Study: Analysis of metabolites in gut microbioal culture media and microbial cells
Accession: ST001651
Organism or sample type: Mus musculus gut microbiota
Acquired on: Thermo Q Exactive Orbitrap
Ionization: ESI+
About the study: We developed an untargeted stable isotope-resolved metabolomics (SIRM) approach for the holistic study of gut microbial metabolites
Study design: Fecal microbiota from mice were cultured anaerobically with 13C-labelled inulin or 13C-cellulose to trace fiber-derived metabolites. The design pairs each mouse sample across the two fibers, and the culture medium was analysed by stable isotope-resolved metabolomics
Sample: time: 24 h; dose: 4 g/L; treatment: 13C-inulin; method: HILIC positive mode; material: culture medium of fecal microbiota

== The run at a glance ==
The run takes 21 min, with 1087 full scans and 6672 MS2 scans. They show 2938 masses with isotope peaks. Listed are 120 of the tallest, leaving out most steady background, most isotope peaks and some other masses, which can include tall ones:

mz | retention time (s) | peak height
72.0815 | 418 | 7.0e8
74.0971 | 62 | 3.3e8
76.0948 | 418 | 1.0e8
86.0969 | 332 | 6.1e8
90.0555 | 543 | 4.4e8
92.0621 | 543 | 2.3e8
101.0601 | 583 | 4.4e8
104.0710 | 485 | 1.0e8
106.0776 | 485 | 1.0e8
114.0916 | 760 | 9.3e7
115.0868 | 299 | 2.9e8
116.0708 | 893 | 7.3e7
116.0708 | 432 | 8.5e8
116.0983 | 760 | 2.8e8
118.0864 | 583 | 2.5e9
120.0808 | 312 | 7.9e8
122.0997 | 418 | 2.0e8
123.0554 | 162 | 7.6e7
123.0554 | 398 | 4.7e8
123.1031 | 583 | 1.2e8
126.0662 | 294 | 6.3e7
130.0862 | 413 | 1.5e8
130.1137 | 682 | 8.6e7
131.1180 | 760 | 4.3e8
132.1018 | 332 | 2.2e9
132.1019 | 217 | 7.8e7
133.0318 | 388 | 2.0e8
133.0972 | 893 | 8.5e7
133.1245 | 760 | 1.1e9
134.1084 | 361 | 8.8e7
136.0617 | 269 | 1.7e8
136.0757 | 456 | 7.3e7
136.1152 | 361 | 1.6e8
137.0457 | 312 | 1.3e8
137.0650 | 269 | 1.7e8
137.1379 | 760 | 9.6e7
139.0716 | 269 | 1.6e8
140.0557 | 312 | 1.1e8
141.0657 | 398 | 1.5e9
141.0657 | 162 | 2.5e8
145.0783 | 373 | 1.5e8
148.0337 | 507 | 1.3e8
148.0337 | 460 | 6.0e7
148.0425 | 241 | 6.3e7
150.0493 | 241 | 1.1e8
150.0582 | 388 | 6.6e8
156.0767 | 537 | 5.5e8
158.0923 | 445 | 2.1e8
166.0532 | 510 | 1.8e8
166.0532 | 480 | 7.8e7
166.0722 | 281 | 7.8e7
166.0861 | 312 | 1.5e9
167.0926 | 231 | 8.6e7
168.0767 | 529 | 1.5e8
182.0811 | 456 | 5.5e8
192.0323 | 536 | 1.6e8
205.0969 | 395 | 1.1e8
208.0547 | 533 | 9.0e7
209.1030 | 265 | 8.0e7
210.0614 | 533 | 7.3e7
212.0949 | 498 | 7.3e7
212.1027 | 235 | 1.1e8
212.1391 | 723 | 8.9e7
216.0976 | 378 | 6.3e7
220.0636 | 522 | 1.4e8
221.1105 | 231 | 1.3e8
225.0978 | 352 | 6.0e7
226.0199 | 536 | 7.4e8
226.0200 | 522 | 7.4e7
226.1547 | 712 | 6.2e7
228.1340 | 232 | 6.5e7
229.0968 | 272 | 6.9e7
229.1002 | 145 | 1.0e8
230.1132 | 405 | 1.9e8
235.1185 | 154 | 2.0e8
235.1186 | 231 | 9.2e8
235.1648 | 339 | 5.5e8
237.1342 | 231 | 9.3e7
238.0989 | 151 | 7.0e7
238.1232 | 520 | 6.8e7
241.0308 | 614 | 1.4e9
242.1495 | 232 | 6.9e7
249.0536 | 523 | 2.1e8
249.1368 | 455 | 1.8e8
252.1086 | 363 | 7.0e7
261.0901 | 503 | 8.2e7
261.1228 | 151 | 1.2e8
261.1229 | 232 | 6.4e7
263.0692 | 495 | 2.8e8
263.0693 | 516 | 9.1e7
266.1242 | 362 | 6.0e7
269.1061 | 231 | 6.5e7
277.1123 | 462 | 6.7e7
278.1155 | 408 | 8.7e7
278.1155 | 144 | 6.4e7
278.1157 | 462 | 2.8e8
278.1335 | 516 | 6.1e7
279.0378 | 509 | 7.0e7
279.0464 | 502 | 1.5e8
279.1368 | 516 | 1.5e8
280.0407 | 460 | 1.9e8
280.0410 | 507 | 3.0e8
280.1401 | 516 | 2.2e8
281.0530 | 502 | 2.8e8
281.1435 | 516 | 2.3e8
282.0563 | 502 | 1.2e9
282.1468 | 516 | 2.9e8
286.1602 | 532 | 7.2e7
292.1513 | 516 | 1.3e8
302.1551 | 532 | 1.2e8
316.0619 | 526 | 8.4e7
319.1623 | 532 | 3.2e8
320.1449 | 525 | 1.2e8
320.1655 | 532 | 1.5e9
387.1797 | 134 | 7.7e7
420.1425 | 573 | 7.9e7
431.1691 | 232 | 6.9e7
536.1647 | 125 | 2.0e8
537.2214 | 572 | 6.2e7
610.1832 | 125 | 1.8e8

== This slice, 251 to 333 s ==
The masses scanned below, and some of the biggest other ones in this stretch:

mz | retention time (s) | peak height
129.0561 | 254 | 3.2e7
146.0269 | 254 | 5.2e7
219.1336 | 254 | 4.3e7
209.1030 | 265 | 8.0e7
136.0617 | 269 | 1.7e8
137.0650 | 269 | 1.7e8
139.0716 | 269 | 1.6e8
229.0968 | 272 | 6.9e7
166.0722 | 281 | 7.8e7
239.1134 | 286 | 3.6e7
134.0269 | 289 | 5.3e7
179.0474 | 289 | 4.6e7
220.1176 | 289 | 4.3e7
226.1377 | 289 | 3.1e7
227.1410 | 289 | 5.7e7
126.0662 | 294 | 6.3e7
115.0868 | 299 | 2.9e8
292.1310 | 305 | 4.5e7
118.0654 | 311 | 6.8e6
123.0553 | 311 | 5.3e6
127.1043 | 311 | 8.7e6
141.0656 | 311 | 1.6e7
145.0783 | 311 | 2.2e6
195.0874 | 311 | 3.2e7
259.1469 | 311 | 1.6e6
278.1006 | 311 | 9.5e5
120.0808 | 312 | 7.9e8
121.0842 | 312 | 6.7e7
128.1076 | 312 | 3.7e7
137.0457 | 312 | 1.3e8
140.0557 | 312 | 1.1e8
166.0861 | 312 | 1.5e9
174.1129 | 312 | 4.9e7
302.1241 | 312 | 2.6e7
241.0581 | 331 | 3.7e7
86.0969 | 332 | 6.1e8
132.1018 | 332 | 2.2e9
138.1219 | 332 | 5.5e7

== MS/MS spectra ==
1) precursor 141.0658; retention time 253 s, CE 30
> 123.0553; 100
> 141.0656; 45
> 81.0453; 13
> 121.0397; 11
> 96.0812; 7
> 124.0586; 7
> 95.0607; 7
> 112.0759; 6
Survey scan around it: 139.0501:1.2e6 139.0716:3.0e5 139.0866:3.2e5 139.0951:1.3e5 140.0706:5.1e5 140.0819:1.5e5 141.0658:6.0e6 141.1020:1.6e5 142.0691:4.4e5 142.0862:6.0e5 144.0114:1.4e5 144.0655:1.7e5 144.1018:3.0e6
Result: Tentatively imidazole propionate, O=C(O)CCc1c[nH]cn1 (C6H8N2O2, [M+H]+). Class: Azoles.
Possible structures for C6H8N2O2 [M+H]+ (probability): imidazole propionate, O=C(O)CCc1c[nH]cn1 (0.51); 2-(1,2-dihydropyrazin-2-yl)acetic acid, O=C(O)CC1C=NC=CN1 (0.05); none of these (0.44)
Peaks: 81.0453 C4H5N2+; 95.0607 C5H7N2+; 123.0553 C6H7N2O+; 141.0656 C6H9N2O2+ precursor

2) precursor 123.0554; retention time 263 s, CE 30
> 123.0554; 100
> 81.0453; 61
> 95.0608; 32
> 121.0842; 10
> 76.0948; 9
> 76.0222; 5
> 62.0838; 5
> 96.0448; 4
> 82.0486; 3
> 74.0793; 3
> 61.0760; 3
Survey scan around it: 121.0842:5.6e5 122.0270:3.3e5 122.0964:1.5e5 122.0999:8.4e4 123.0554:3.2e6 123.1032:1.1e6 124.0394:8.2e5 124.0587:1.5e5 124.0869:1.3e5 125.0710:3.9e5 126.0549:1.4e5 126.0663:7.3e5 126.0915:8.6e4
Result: C6H7N2O+; most likely C6H6N2O as [M+H]+. No structure assigned.
Peaks: 81.0453 C4H5N2+; 95.0608 C5H7N2+; 96.0448 C5H6NO+; 123.0554 C6H7N2O+ precursor

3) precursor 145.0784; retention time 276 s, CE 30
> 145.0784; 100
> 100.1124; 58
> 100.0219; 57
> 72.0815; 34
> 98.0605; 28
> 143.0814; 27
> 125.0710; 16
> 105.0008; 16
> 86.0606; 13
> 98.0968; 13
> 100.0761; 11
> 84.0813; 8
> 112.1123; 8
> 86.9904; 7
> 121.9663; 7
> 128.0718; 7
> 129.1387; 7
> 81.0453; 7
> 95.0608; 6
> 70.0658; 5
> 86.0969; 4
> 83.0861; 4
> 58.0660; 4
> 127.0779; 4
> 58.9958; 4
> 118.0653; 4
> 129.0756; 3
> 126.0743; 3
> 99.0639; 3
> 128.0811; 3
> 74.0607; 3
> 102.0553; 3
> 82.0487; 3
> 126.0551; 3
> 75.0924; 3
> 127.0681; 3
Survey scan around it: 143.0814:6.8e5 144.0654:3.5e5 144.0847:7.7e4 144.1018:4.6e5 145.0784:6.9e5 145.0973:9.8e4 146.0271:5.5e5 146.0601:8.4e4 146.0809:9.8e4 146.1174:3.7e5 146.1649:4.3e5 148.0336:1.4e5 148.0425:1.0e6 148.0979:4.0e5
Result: Ion formula probably C6H11N2O2+. What was isolated is the M+2 isotope of that ion.

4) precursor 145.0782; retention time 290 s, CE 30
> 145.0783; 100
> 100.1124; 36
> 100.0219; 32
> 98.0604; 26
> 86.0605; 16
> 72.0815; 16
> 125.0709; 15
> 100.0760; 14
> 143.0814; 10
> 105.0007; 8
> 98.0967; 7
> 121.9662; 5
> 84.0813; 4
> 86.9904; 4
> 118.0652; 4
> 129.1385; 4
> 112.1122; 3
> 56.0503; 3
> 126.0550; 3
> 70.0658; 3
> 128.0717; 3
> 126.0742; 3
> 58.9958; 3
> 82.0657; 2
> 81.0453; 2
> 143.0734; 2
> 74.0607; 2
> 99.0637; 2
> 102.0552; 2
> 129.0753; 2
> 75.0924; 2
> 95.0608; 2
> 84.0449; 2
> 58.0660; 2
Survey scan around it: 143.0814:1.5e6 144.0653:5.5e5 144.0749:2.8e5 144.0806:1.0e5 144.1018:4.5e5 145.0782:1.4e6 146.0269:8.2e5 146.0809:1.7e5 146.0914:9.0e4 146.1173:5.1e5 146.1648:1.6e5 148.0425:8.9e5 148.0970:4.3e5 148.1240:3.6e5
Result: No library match. Formula: undetermined. Mass differences fit C2H7N to 100.0219. Low-mass fragments fit 98.0967 C6H12N+, 84.0813 C5H10N+, 82.0657 C5H8N+, 72.0815 C4H10N+, 70.0658 C4H8N+.

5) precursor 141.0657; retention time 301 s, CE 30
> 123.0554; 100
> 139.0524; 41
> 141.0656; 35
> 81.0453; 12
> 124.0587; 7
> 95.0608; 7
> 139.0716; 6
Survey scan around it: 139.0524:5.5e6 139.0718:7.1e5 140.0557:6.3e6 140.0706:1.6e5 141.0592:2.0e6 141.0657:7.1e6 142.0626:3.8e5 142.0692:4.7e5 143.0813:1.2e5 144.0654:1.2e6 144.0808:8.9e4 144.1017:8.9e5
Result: Tentatively imidazole propionate, O=C(O)CCc1c[nH]cn1 (C6H8N2O2, [M+H]+). Class: Azoles.
Possible structures for C6H8N2O2 [M+H]+ (probability): imidazole propionate, O=C(O)CCc1c[nH]cn1 (0.51); 2-(1,2-dihydropyrazin-2-yl)acetic acid, O=C(O)CC1C=NC=CN1 (0.05); none of these (0.44)
Peaks: 81.0453 C4H5N2+; 95.0608 C5H7N2+; 123.0554 C6H7N2O+; 141.0656 C6H9N2O2+ precursor

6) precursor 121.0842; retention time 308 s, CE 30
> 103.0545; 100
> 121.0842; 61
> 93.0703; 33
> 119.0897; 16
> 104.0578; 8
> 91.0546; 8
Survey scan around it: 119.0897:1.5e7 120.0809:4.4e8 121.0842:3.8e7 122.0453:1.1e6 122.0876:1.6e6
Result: Composition C8H10N+; not identified further. What was isolated is the M+1 isotope of that ion.

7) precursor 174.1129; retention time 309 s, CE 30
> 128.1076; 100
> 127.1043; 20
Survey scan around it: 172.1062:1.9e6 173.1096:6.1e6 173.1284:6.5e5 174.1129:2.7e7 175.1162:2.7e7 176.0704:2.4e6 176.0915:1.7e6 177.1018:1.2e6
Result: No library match. Formula: undetermined. Mass differences fit CH2O2 to 128.1076. Low-mass fragments fit 128.1076 C7H14NO+.

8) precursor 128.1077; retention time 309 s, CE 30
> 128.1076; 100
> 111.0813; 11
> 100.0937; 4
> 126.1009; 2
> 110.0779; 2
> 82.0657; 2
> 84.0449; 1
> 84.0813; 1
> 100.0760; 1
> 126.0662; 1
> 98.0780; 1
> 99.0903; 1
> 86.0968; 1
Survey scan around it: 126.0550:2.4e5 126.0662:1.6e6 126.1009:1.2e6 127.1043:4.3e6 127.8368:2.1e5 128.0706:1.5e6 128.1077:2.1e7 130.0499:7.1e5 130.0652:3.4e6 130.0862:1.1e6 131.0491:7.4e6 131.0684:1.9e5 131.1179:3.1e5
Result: Ion formula probably C7H14NO+.
Peaks: 82.0657 C5H8N+; 84.0449 C4H6NO+; 84.0813 C5H10N+; 86.0968 C5H12N+; 100.0760 C5H10NO+; 111.0813 C7H11O+; 128.1076 C7H14NO+ precursor

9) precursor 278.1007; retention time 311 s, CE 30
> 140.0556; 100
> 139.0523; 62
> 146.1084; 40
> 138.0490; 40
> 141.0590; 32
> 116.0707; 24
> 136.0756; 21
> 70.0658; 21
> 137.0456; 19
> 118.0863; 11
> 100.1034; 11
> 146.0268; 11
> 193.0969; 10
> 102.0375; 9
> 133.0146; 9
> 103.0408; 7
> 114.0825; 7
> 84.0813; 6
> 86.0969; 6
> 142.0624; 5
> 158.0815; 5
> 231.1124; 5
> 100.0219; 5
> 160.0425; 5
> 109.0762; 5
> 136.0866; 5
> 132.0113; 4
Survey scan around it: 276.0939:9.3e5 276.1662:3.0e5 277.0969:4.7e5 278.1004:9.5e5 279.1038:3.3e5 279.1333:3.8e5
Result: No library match. Formula: undetermined. Low-mass fragments fit 118.0863 C5H12NO2+, 116.0707 C5H10NO2+, 86.0969 C5H12N+, 84.0813 C5H10N+, 70.0658 C4H8N+.

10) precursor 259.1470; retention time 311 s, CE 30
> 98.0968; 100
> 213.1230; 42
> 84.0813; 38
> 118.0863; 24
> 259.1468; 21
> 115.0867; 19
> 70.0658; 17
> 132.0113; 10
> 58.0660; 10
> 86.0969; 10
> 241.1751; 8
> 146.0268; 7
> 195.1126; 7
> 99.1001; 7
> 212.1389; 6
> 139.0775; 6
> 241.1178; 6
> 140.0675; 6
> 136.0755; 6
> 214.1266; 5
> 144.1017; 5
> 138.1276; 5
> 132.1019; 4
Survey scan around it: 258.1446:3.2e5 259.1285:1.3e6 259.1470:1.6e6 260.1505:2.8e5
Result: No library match. Formula: undetermined. Low-mass fragments fit 118.0863 C5H12NO2+, 115.0867 C5H11N2O+, 98.0968 C6H12N+, 86.0969 C5H12N+, 84.0813 C5H10N+, 70.0658 C4H8N+, 58.0660 C3H8N+.

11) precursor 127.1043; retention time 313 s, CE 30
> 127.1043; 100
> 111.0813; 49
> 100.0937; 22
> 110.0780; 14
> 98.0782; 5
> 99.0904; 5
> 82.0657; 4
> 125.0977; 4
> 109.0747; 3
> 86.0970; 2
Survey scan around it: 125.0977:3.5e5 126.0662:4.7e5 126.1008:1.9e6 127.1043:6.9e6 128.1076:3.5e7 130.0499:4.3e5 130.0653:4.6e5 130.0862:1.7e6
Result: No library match. Formula: undetermined. Mass differences fit NH3 to 110.0780, HCN to 100.0937.

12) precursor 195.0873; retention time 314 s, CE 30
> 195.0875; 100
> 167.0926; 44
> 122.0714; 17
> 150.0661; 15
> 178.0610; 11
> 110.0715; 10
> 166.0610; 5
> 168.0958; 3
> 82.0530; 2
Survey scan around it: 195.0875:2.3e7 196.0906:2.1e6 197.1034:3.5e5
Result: Composition C8H11N4O2+; not identified further. Class: Carboxylic acids and derivatives.
Peaks: 110.0715 C5H8N3+; 122.0714 C6H8N3+; 150.0661 C7H8N3O+; 166.0610 C7H8N3O2+; 167.0926 C7H11N4O+; 178.0610 C8H8N3O2+; 195.0875 C8H11N4O2+ precursor

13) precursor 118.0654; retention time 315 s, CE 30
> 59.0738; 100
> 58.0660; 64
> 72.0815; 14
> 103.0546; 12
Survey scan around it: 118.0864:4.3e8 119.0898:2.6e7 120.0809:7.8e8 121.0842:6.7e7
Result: Composition C8H8N+; not identified further. The spectrum may be mixed.

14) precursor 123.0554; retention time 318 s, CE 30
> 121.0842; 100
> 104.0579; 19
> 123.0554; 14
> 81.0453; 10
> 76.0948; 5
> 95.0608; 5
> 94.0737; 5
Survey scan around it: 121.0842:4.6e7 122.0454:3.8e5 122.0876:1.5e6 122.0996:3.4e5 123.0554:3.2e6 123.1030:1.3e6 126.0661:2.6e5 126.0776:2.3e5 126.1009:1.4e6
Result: Ion formula probably C6H7N2O+. Much of the strong signal is not assigned to this ion.

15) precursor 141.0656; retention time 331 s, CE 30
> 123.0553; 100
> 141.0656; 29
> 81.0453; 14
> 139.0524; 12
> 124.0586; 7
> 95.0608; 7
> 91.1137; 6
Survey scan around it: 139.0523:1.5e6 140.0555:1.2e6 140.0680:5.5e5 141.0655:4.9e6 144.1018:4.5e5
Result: Tentatively imidazole propionate, O=C(O)CCc1c[nH]cn1 (C6H8N2O2, [M+H]+). Class: Azoles.
Possible structures for C6H8N2O2 [M+H]+ (probability): imidazole propionate, O=C(O)CCc1c[nH]cn1 (0.52); 2-(1,2-dihydropyrazin-2-yl)acetic acid, O=C(O)CC1C=NC=CN1 (0.05); none of these (0.43)
Peaks: 81.0453 C4H5N2+; 95.0608 C5H7N2+; 123.0553 C6H7N2O+; 141.0656 C6H9N2O2+ precursor

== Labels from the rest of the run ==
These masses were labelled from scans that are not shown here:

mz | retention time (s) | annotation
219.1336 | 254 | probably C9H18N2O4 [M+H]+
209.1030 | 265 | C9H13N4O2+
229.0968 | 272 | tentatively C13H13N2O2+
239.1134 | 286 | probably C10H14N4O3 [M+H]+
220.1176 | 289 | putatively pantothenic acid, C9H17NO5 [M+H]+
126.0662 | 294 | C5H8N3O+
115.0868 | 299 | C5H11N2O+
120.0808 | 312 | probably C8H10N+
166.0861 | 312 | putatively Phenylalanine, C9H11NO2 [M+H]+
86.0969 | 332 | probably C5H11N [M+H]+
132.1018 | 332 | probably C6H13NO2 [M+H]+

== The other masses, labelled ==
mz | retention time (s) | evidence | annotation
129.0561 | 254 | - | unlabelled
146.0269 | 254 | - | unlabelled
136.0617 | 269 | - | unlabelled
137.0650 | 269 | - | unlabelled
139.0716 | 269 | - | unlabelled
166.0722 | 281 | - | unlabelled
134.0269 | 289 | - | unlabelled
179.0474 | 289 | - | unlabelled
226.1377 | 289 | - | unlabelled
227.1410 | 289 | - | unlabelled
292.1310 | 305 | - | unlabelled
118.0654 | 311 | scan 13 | probably C8H8N+ (the spectrum may be mixed)
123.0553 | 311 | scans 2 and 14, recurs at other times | probably C6H6N2O [M+H]+ (perhaps background, or a peak's tail)
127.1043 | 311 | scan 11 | unlabelled
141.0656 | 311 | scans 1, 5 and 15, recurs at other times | tentatively imidazole propionate, C6H8N2O2 [M+H]+ (perhaps background, or a peak's tail)
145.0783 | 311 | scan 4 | unlabelled
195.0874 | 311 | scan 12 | C8H11N4O2+
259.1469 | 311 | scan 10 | unlabelled
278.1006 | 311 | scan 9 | unlabelled
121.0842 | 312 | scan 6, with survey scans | probably an isotope peak of 120.0808
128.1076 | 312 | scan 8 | tentatively C7H14NO+
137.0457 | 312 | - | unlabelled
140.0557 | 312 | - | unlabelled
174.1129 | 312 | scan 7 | unlabelled
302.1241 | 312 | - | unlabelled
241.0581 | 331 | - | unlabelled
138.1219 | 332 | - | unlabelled